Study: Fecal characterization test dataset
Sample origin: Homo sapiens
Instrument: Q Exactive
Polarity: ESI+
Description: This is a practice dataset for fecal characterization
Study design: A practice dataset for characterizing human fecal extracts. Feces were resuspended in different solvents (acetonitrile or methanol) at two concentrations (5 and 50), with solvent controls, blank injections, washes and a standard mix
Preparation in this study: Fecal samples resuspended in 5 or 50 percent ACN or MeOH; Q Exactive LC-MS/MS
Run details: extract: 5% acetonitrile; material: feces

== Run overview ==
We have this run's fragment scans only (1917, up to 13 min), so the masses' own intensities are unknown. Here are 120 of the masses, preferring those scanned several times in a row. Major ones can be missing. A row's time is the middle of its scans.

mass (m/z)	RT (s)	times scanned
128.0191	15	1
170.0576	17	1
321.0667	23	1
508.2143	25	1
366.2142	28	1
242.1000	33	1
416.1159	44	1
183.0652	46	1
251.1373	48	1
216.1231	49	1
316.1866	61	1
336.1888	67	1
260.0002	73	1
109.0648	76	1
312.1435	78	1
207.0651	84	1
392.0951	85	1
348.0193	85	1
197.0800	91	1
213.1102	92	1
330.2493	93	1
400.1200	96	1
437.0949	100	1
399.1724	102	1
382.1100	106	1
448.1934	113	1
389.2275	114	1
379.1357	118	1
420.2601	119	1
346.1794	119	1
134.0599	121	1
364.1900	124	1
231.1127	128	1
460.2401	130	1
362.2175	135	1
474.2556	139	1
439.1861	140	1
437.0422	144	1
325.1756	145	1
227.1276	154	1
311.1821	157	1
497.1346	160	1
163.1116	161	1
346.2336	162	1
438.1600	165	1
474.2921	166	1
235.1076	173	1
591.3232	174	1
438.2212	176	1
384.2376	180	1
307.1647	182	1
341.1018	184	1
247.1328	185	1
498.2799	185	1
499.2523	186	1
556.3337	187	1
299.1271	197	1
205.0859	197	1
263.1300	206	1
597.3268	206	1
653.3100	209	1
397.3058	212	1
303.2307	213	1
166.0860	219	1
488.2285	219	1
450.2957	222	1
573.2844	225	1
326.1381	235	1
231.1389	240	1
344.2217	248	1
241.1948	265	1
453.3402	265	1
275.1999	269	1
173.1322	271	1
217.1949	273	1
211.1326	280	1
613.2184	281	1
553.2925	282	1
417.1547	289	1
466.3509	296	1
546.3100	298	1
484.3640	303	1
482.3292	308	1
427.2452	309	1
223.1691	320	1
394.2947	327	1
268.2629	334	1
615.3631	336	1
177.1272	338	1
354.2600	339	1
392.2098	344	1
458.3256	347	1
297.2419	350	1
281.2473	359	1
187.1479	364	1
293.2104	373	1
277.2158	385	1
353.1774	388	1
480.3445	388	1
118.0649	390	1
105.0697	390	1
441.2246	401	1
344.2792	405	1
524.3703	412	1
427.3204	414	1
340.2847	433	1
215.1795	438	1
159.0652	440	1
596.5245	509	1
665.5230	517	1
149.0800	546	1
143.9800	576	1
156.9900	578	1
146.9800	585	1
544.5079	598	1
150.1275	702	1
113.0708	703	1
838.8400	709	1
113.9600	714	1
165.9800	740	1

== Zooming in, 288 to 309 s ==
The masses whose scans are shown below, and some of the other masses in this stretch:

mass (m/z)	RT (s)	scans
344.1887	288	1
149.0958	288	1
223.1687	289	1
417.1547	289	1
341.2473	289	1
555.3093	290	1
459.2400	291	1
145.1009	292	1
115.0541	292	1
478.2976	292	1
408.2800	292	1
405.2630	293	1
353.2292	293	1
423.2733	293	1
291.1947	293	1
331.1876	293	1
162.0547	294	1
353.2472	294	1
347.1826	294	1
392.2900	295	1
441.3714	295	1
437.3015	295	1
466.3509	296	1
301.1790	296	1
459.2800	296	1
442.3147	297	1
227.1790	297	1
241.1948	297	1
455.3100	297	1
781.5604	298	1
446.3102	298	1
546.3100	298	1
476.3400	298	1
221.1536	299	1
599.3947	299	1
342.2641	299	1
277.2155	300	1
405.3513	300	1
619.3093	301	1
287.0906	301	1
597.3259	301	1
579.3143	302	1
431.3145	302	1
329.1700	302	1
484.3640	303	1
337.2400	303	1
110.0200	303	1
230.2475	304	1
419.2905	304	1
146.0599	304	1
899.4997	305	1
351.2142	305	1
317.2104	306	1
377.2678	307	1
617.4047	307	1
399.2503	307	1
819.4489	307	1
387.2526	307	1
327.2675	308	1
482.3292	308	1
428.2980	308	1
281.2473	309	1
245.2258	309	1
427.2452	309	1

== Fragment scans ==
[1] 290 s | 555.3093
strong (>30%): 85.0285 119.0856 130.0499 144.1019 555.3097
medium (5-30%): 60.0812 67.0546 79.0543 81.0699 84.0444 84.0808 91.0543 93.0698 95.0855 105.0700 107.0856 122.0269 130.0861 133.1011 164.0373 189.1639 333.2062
Formula candidates: C28H47N2O7S+ 0.60. Under C28H47N2O7S+: assigned ions: 333.2062 C20H29O4+, 189.1639 C14H21+, 164.0373 C5H10NO3S+, 144.1019 C7H14NO2+, 133.1011 C10H13+, 130.0861 C6H12NO2+, 130.0499 C5H8NO3+, 122.0269 C3H8NO2S+, 119.0856 C9H11+, 107.0856 C8H11+, 105.0700 C8H9+, 95.0855 C7H11+, 93.0698 C7H9+, 91.0543 C7H7+, 85.0285 C4H5O2+, 84.0808 C5H10N+, 84.0444 C4H6NO+, 81.0699 C6H9+, 79.0543 C6H7+, 67.0546 C5H7+, 60.0812 C3H10N+.

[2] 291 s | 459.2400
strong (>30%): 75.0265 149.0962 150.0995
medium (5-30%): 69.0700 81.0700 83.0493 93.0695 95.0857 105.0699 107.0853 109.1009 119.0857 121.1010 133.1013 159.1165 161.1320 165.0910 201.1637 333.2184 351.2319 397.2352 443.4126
Fragments with one fitting formula: 161.1320 C12H17+, 159.1165 C12H15+, 149.0962 C10H13O+, 133.1013 C10H13+, 121.1010 C9H13+, 119.0857 C9H11+, 109.1009 C8H13+, 107.0853 C8H11+, 105.0699 C8H9+, 95.0857 C7H11+, 93.0695 C7H9+, 83.0493 C5H7O+, 81.0700 C6H9+, 69.0700 C5H9+.

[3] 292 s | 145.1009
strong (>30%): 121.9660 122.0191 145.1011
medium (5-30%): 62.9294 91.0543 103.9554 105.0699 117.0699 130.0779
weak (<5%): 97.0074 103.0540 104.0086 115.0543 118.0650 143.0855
Composition C11H13+; not identified further. A better scan would help confirm this.

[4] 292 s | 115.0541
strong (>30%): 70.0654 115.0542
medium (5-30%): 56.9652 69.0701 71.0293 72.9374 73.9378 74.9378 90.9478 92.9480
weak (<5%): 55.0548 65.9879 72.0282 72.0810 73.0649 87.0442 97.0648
No confident match or formula.

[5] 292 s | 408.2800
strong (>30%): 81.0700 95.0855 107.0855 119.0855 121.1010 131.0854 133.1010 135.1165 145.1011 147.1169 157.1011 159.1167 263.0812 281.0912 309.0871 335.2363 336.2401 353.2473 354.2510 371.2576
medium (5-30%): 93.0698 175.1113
Fragments with one fitting formula: 159.1167 C12H15+, 157.1011 C12H13+, 147.1169 C11H15+, 145.1011 C11H13+, 135.1165 C10H15+, 133.1010 C10H13+, 131.0854 C10H11+, 121.1010 C9H13+, 119.0855 C9H11+, 107.0855 C8H11+, 95.0855 C7H11+, 93.0698 C7H9+, 81.0700 C6H9+.

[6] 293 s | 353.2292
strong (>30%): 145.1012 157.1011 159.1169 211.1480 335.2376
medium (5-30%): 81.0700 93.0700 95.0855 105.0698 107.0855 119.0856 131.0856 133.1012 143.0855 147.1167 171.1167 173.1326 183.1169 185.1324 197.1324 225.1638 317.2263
Fragments with one fitting formula: 173.1326 C13H17+, 171.1167 C13H15+, 159.1169 C12H15+, 157.1011 C12H13+, 147.1167 C11H15+, 145.1012 C11H13+, 143.0855 C11H11+, 133.1012 C10H13+, 131.0856 C10H11+, 119.0856 C9H11+, 107.0855 C8H11+, 105.0698 C8H9+, 95.0855 C7H11+, 93.0700 C7H9+, 81.0700 C6H9+.

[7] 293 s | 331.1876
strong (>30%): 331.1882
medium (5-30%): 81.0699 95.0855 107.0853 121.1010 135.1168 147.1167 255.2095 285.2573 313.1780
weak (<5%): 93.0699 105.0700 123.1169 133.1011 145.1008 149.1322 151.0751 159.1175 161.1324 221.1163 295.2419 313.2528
Ion C18H28NaO4+, likely [M+Na]+ of C18H28O4; structure open.
Assigned peaks:
  331.1882 = C18H28NaO4+ precursor
  313.1780 = C18H26NaO3+ (loss of H2O)
  221.1163 = C13H17O3+
  161.1324 = C12H17+
  159.1175 = C12H15+
  151.0751 = C9H11O2+
  149.1322 = C11H17+
  147.1167 = C11H15+
  145.1008 = C11H13+
  135.1168 = C10H15+
  133.1011 = C10H13+
  123.1169 = C9H15+
  121.1010 = C9H13+
  107.0853 = C8H11+
  105.0700 = C8H9+
  95.0855 = C7H11+
  93.0699 = C7H9+
  81.0699 = C6H9+

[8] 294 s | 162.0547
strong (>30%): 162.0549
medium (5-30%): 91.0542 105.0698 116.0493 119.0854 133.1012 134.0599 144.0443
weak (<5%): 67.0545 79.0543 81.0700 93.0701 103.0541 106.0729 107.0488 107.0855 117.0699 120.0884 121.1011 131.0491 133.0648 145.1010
Ion C9H8NO2+, likely [M+H]+ of C9H7NO2; structure open.

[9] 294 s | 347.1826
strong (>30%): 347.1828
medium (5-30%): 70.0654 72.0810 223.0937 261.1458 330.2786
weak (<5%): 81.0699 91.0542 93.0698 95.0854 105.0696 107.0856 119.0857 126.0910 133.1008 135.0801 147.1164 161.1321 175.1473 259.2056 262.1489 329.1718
Fragments with one fitting formula: 161.1321 C12H17+, 133.1008 C10H13+, 126.0910 C7H12NO+, 119.0857 C9H11+, 105.0696 C8H9+, 95.0854 C7H11+, 93.0698 C7H9+, 91.0542 C7H7+, 81.0699 C6H9+, 72.0810 C4H10N+, 70.0654 C4H8N+.

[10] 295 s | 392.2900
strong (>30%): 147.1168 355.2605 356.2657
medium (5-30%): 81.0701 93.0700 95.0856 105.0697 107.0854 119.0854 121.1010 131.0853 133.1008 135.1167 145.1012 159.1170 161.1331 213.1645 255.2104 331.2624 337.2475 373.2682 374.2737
Fragments with one fitting formula: 161.1331 C12H17+, 159.1170 C12H15+, 147.1168 C11H15+, 145.1012 C11H13+, 135.1167 C10H15+, 133.1008 C10H13+, 131.0853 C10H11+, 121.1010 C9H13+, 119.0854 C9H11+, 107.0854 C8H11+, 105.0697 C8H9+, 95.0856 C7H11+, 93.0700 C7H9+, 81.0701 C6H9+.

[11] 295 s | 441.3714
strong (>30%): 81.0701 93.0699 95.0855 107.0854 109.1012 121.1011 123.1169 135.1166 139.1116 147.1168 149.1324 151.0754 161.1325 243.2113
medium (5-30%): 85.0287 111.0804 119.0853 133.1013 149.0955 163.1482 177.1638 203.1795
Fragments with one fitting formula: 163.1482 C12H19+, 161.1325 C12H17+, 149.1324 C11H17+, 147.1168 C11H15+, 139.1116 C9H15O+, 135.1166 C10H15+, 133.1013 C10H13+, 123.1169 C9H15+, 121.1011 C9H13+, 119.0853 C9H11+, 111.0804 C7H11O+, 109.1012 C8H13+, 107.0854 C8H11+, 95.0855 C7H11+, 93.0699 C7H9+, 85.0287 C4H5O2+, 81.0701 C6H9+.

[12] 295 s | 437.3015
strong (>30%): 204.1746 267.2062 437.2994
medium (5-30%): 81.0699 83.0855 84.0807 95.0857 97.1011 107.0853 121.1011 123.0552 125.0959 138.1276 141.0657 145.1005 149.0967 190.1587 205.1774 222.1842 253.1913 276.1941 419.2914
Ion formula probably C24H41N2O5+.
Assigned peaks:
  437.2994 = C24H41N2O5+ precursor
  419.2914 = C24H39N2O4+ (loss of H2O)
  267.2062 = C15H27N2O2+
  253.1913 = C14H25N2O2+
  222.1842 = C14H24NO+
  204.1746 = C14H22N+
  190.1587 = C13H20N+
  149.0967 = C10H13O+
  145.1005 = C11H13+
  141.0657 = C6H9N2O2+
  138.1276 = C9H16N+
  125.0959 = C8H13O+
  123.0552 = C6H7N2O+
  121.1011 = C9H13+
  107.0853 = C8H11+
  97.1011 = C7H13+
  95.0857 = C7H11+
  84.0807 = C5H10N+
  83.0855 = C6H11+
  81.0699 = C6H9+

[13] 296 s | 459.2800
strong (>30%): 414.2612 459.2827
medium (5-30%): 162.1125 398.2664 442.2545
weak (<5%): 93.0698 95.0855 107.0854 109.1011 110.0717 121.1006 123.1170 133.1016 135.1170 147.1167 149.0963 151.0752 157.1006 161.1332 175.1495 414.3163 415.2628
Ion C24H40N2NaO5+, likely [M+Na]+ of C24H40N2O5; structure open.
Assigned peaks:
  459.2827 = C24H40N2NaO5+ precursor
  442.2545 = C24H37NNaO5+ (loss of NH3)
  414.2612 = C23H37NNaO4+ (loss of CH3NO)
  398.2664 = C23H37NNaO3+ (loss of CH3NO2)
  162.1125 = C7H16NO3+
  121.1006 = C9H13+
  95.0855 = C7H11+

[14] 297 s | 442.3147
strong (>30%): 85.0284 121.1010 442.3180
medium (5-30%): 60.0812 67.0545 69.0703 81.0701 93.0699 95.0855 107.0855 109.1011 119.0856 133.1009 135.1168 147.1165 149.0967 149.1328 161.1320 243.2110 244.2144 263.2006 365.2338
Lipid: CAR 17:2;O2 (C24H43NO6, [M+H]+). The places of the oxygens and of any double bond are not determined.
Assigned peaks:
  442.3180 = C24H44NO6+ precursor
  263.2006 = C17H27O2+
  243.2110 = C18H27+
  161.1320 = C12H17+
  149.1328 = C11H17+
  149.0967 = C10H13O+
  147.1165 = C11H15+
  135.1168 = C10H15+
  133.1009 = C10H13+
  121.1010 = C9H13+
  119.0856 = C9H11+
  109.1011 = C8H13+
  107.0855 = C8H11+
  95.0855 = C7H11+
  93.0699 = C7H9+
  85.0284 = C4H5O2+
  81.0701 = C6H9+
  69.0703 = C5H9+
  67.0545 = C5H7+
  60.0812 = C3H10N+

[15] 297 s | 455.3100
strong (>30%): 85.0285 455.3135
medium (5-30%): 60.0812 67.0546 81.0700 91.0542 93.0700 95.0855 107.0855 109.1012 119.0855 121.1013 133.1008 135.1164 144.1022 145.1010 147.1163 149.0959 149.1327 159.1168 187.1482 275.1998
Ion formula probably C27H44NaO4+.
Assigned peaks:
  455.3135 = C27H44NaO4+ precursor
  275.1998 = C18H27O2+
  187.1482 = C14H19+
  159.1168 = C12H15+
  149.1327 = C11H17+
  149.0959 = C10H13O+
  147.1163 = C11H15+
  145.1010 = C11H13+
  135.1164 = C10H15+
  133.1008 = C10H13+
  121.1013 = C9H13+
  119.0855 = C9H11+
  109.1012 = C8H13+
  107.0855 = C8H11+
  95.0855 = C7H11+
  93.0700 = C7H9+
  91.0542 = C7H7+
  85.0285 = C4H5O2+
  81.0700 = C6H9+
  67.0546 = C5H7+
Ranked candidates for C27H44O4 [M+Na]+:
  Calcitetrol, C=C1C(=CC=C2CCCC3(C)C2CCC3C(C)CCC(O)C(C)(C)O)CC(O)CC1O (0.47)
  something else (0.53)

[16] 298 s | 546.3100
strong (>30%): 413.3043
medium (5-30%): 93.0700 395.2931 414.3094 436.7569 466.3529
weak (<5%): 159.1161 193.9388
Neutral losses: SO3 to 466.3529. Fragments with one fitting formula: 93.0700 C7H9+.

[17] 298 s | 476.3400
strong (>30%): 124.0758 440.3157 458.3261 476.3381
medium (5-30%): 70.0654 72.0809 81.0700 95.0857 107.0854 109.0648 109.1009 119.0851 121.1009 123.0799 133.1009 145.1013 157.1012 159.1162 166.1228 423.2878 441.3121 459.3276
Fragments with one fitting formula: 166.1228 C10H16NO+, 159.1162 C12H15+, 157.1012 C12H13+, 145.1013 C11H13+, 133.1009 C10H13+, 124.0758 C7H10NO+, 121.1009 C9H13+, 119.0851 C9H11+, 109.1009 C8H13+, 109.0648 C7H9O+, 107.0854 C8H11+, 95.0857 C7H11+, 81.0700 C6H9+, 72.0809 C4H10N+, 70.0654 C4H8N+.

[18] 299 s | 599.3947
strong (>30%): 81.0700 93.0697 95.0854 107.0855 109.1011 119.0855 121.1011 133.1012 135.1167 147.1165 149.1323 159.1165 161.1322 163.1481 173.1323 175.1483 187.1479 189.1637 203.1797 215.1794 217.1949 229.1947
[M+H-2H2O]+ of C36H58O9; a weak lead is soyasapogenol B 3-O-beta-glucuronide, CC1(C)CC(O)C2(C)CCC3(C)C(=CCC4C5(C)CCC(OC6OC(C(=O)O)C(O)C(O)C6O)C(C)(CO)C5CCC43C)C2C1 or something close to it.
Assigned peaks:
  229.1947 = C17H25+
  217.1949 = C16H25+
  215.1794 = C16H23+
  203.1797 = C15H23+
  189.1637 = C14H21+
  187.1479 = C14H19+
  175.1483 = C13H19+
  173.1323 = C13H17+
  163.1481 = C12H19+
  161.1322 = C12H17+
  159.1165 = C12H15+
  149.1323 = C11H17+
  147.1165 = C11H15+
  135.1167 = C10H15+
  133.1012 = C10H13+
  121.1011 = C9H13+
  119.0855 = C9H11+
  109.1011 = C8H13+
  107.0855 = C8H11+
  95.0854 = C7H11+
  93.0697 = C7H9+
  81.0700 = C6H9+
Ranked candidates for C36H58O9 [M+H-2H2O]+:
  soyasapogenol B 3-O-beta-glucuronide, CC1(C)CC(O)C2(C)CCC3(C)C(=CCC4C5(C)CCC(OC6OC(C(=O)O)C(O)C(O)C6O)C(C)(CO)C5CCC43C)C2C1 (0.24)
  something else (0.76)

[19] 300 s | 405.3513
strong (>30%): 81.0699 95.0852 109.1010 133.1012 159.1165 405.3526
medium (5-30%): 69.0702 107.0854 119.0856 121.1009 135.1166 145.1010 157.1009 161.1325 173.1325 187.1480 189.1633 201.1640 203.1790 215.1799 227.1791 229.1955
Fragments with one fitting formula: 173.1325 C13H17+, 161.1325 C12H17+, 159.1165 C12H15+, 157.1009 C12H13+, 145.1010 C11H13+, 135.1166 C10H15+, 133.1012 C10H13+, 121.1009 C9H13+, 119.0856 C9H11+, 109.1010 C8H13+, 107.0854 C8H11+, 95.0852 C7H11+, 81.0699 C6H9+, 69.0702 C5H9+.

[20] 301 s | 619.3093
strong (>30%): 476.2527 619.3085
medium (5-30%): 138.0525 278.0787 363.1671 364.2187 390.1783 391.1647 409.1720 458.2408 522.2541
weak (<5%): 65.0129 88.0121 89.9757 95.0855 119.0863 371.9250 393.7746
Ion C32H44N4NaO7+, likely [M+Na]+ of C32H44N4O7; structure open.
Assigned peaks:
  619.3085 = C32H44N4NaO7+ precursor
  458.2408 = C26H33N3NaO3+
  391.1647 = C23H23N2O4+
  390.1783 = C21H25N3NaO3+
  278.0787 = C15H13NNaO3+
  138.0525 = C5H9NNaO2+
  119.0863 = C9H11+
  95.0855 = C7H11+
  65.0129 = C3HN2+

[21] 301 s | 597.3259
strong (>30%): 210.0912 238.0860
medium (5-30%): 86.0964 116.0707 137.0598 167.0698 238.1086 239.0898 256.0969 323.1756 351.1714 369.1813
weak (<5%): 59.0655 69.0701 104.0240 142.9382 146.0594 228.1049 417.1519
Appears at about the same time as scan 20, and the two masses fit one molecule, C32H44N4O7, as [M+Na]+ there and [M+H]+ here. So this ion is probably C32H45N4O7+.
Assigned peaks:
  369.1813 = C21H25N2O4+
  351.1714 = C21H23N2O3+
  323.1756 = C20H23N2O2+
  256.0969 = C15H14NO3+
  238.0860 = C15H12NO2+
  210.0912 = C14H12NO+
  167.0698 = C9H11O3+
  146.0594 = C9H8NO+
  137.0598 = C8H9O2+
  116.0707 = C5H10NO2+
  86.0964 = C5H12N+

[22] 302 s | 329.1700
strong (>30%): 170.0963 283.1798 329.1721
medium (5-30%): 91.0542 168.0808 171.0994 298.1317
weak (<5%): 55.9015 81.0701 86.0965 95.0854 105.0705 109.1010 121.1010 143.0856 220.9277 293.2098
Fragments with one fitting formula: 170.0963 C12H12N+, 121.1010 C9H13+, 91.0542 C7H7+, 81.0701 C6H9+.

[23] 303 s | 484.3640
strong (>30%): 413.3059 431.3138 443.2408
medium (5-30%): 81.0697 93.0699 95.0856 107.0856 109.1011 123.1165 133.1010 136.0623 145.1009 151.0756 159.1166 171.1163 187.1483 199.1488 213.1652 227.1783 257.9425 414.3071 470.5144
Likely CC(CCCC(CO)C(=O)O)C1CCC2C3C(O)CC4CC(O)CCC4(C)C3CC(O)C12C or a close isomer (C27H46O6, [M+NH4]+).
Assigned peaks:
  431.3138 = C27H43O4+ (loss of 2 H2O + NH3)
  413.3059 = C27H41O3+
  199.1488 = C15H19+
  187.1483 = C14H19+
  171.1163 = C13H15+
  159.1166 = C12H15+
  151.0756 = C9H11O2+
  145.1009 = C11H13+
  133.1010 = C10H13+
  123.1165 = C9H15+
  109.1011 = C8H13+
  107.0856 = C8H11+
  95.0856 = C7H11+
  93.0699 = C7H9+
  81.0697 = C6H9+
Ranked candidates for C27H46O6 [M+NH4]+:
  CC(CCCC(CO)C(=O)O)C1CCC2C3C(O)CC4CC(O)CCC4(C)C3CC(O)C12C (0.08)
  CC(CCC(O)C(C)C(=O)O)C1CCC2C3C(O)CC4CC(O)CCC4(C)C3CC(O)C12C (0.07)
  CC(CCCC(C)C1CCC2C3C(O)CC4CC(O)CC(O)C4(C)C3CC(O)C12C)C(=O)O (0.03)
  something else (0.82)

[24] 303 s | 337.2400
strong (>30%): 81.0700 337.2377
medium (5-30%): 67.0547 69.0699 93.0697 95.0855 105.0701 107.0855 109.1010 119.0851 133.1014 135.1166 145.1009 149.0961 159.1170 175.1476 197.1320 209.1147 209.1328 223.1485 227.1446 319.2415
Fragments with one fitting formula: 159.1170 C12H15+, 145.1009 C11H13+, 135.1166 C10H15+, 133.1014 C10H13+, 119.0851 C9H11+, 109.1010 C8H13+, 107.0855 C8H11+, 105.0701 C8H9+, 95.0855 C7H11+, 93.0697 C7H9+, 81.0700 C6H9+, 69.0699 C5H9+, 67.0547 C5H7+.

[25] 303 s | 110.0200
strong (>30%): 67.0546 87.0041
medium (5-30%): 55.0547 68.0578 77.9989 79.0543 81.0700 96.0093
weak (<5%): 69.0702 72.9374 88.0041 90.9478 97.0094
Unassigned.

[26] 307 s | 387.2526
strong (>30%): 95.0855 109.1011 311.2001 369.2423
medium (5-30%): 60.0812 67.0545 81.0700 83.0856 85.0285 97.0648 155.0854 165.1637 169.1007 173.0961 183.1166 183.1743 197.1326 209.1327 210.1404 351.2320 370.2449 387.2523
Ion C24H35O4+, likely [M+H]+ of C24H34O4; structure open.
Assigned peaks:
  387.2523 = C24H35O4+ precursor
  369.2423 = C24H33O3+ (loss of H2O)
  351.2320 = C24H31O2+ (loss of 2 H2O)
  311.2001 = C21H27O2+ (loss of C3H8O2)
  210.1404 = C16H18+•
  209.1327 = C16H17+
  197.1326 = C15H17+
  183.1743 = C12H23O+
  183.1166 = C14H15+
  173.0961 = C12H13O+
  169.1007 = C13H13+
  165.1637 = C12H21+
  155.0854 = C12H11+
  109.1011 = C8H13+
  97.0648 = C6H9O+
  95.0855 = C7H11+
  85.0285 = C4H5O2+
  83.0856 = C6H11+
  81.0700 = C6H9+
  67.0545 = C5H7+
Ranked candidates for C24H34O4 [M+H]+:
  12alpha-hydroxy-3-oxochola-4,6-dien-24-oate, CC(CCC(=O)O)C1CCC2C3C=CC4=CC(=O)CCC4(C)C3CC(O)C12C (0.31)
  CC(CCC(=O)O)C1CCC2C3C(=O)C=C4C=C(O)CCC4(C)C3CCC12C (0.04)
  something else (0.65)

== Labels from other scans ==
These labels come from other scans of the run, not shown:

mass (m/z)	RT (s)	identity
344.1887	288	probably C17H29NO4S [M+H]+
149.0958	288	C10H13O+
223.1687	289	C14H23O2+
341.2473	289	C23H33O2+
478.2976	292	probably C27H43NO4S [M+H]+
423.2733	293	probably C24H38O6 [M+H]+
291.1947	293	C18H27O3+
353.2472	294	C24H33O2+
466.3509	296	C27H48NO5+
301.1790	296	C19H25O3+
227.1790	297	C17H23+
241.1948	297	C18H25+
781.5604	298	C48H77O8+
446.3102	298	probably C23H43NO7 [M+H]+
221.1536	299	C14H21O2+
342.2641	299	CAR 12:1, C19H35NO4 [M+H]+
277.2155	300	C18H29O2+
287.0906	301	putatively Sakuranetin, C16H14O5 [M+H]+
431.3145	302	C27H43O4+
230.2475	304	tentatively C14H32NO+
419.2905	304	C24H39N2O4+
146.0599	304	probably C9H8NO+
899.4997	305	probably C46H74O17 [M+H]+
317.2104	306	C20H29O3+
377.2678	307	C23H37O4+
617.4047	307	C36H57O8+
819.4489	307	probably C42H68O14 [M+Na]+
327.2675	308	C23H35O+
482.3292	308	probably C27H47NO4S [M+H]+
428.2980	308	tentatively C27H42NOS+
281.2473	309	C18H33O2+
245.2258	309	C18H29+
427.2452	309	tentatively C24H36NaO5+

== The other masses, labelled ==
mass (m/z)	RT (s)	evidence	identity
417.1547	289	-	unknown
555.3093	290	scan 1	unknown
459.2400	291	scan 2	unknown
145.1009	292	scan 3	probably C11H13+
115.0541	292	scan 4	unknown
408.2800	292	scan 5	unknown
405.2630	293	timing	probably [M+H-H2O]+ of the molecule that gives 423.2733 (C24H38O6)
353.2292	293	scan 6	unknown
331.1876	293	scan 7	probably C18H28O4 [M+Na]+
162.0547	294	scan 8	probably C9H7NO2 [M+H]+
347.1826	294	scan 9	unknown
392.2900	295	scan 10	unknown
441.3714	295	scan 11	unknown
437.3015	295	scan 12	tentatively C24H41N2O5+
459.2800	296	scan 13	probably C24H40N2O5 [M+Na]+
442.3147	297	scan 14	CAR 17:2;O2, C24H43NO6 [M+H]+
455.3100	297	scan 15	tentatively C27H44NaO4+
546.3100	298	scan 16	unknown
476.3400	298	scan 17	unknown
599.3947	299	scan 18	tentatively soyasapogenol B 3-O-beta-glucuronide or an isomer, C36H58O9 [M+H-2H2O]+
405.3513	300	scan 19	unknown
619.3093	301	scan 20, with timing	probably [M+Na]+ of the molecule that gives 597.3259 (C32H44N4O7)
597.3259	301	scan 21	probably C32H44N4O7 [M+H]+
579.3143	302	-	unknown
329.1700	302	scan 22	unknown
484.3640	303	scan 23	likely CC(CCCC(CO)C(=O)O)C1CCC2C3C(O)CC4CC(O)CCC4(C)C3CC(O)C12C or an isomer, C27H46O6 [M+NH4]+
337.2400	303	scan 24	unknown
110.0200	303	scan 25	unknown
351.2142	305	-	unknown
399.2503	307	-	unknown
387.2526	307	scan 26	probably C24H34O4 [M+H]+

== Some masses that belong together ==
- At 293 s, 2 masses probably come from one molecule, C24H38O6: 423.2733 [M+H]+ and 405.2630 [M+H-H2O]+.
- At 301 s, 2 masses probably come from one molecule, C32H44N4O7: 597.3259 [M+H]+ and 619.3093 [M+Na]+.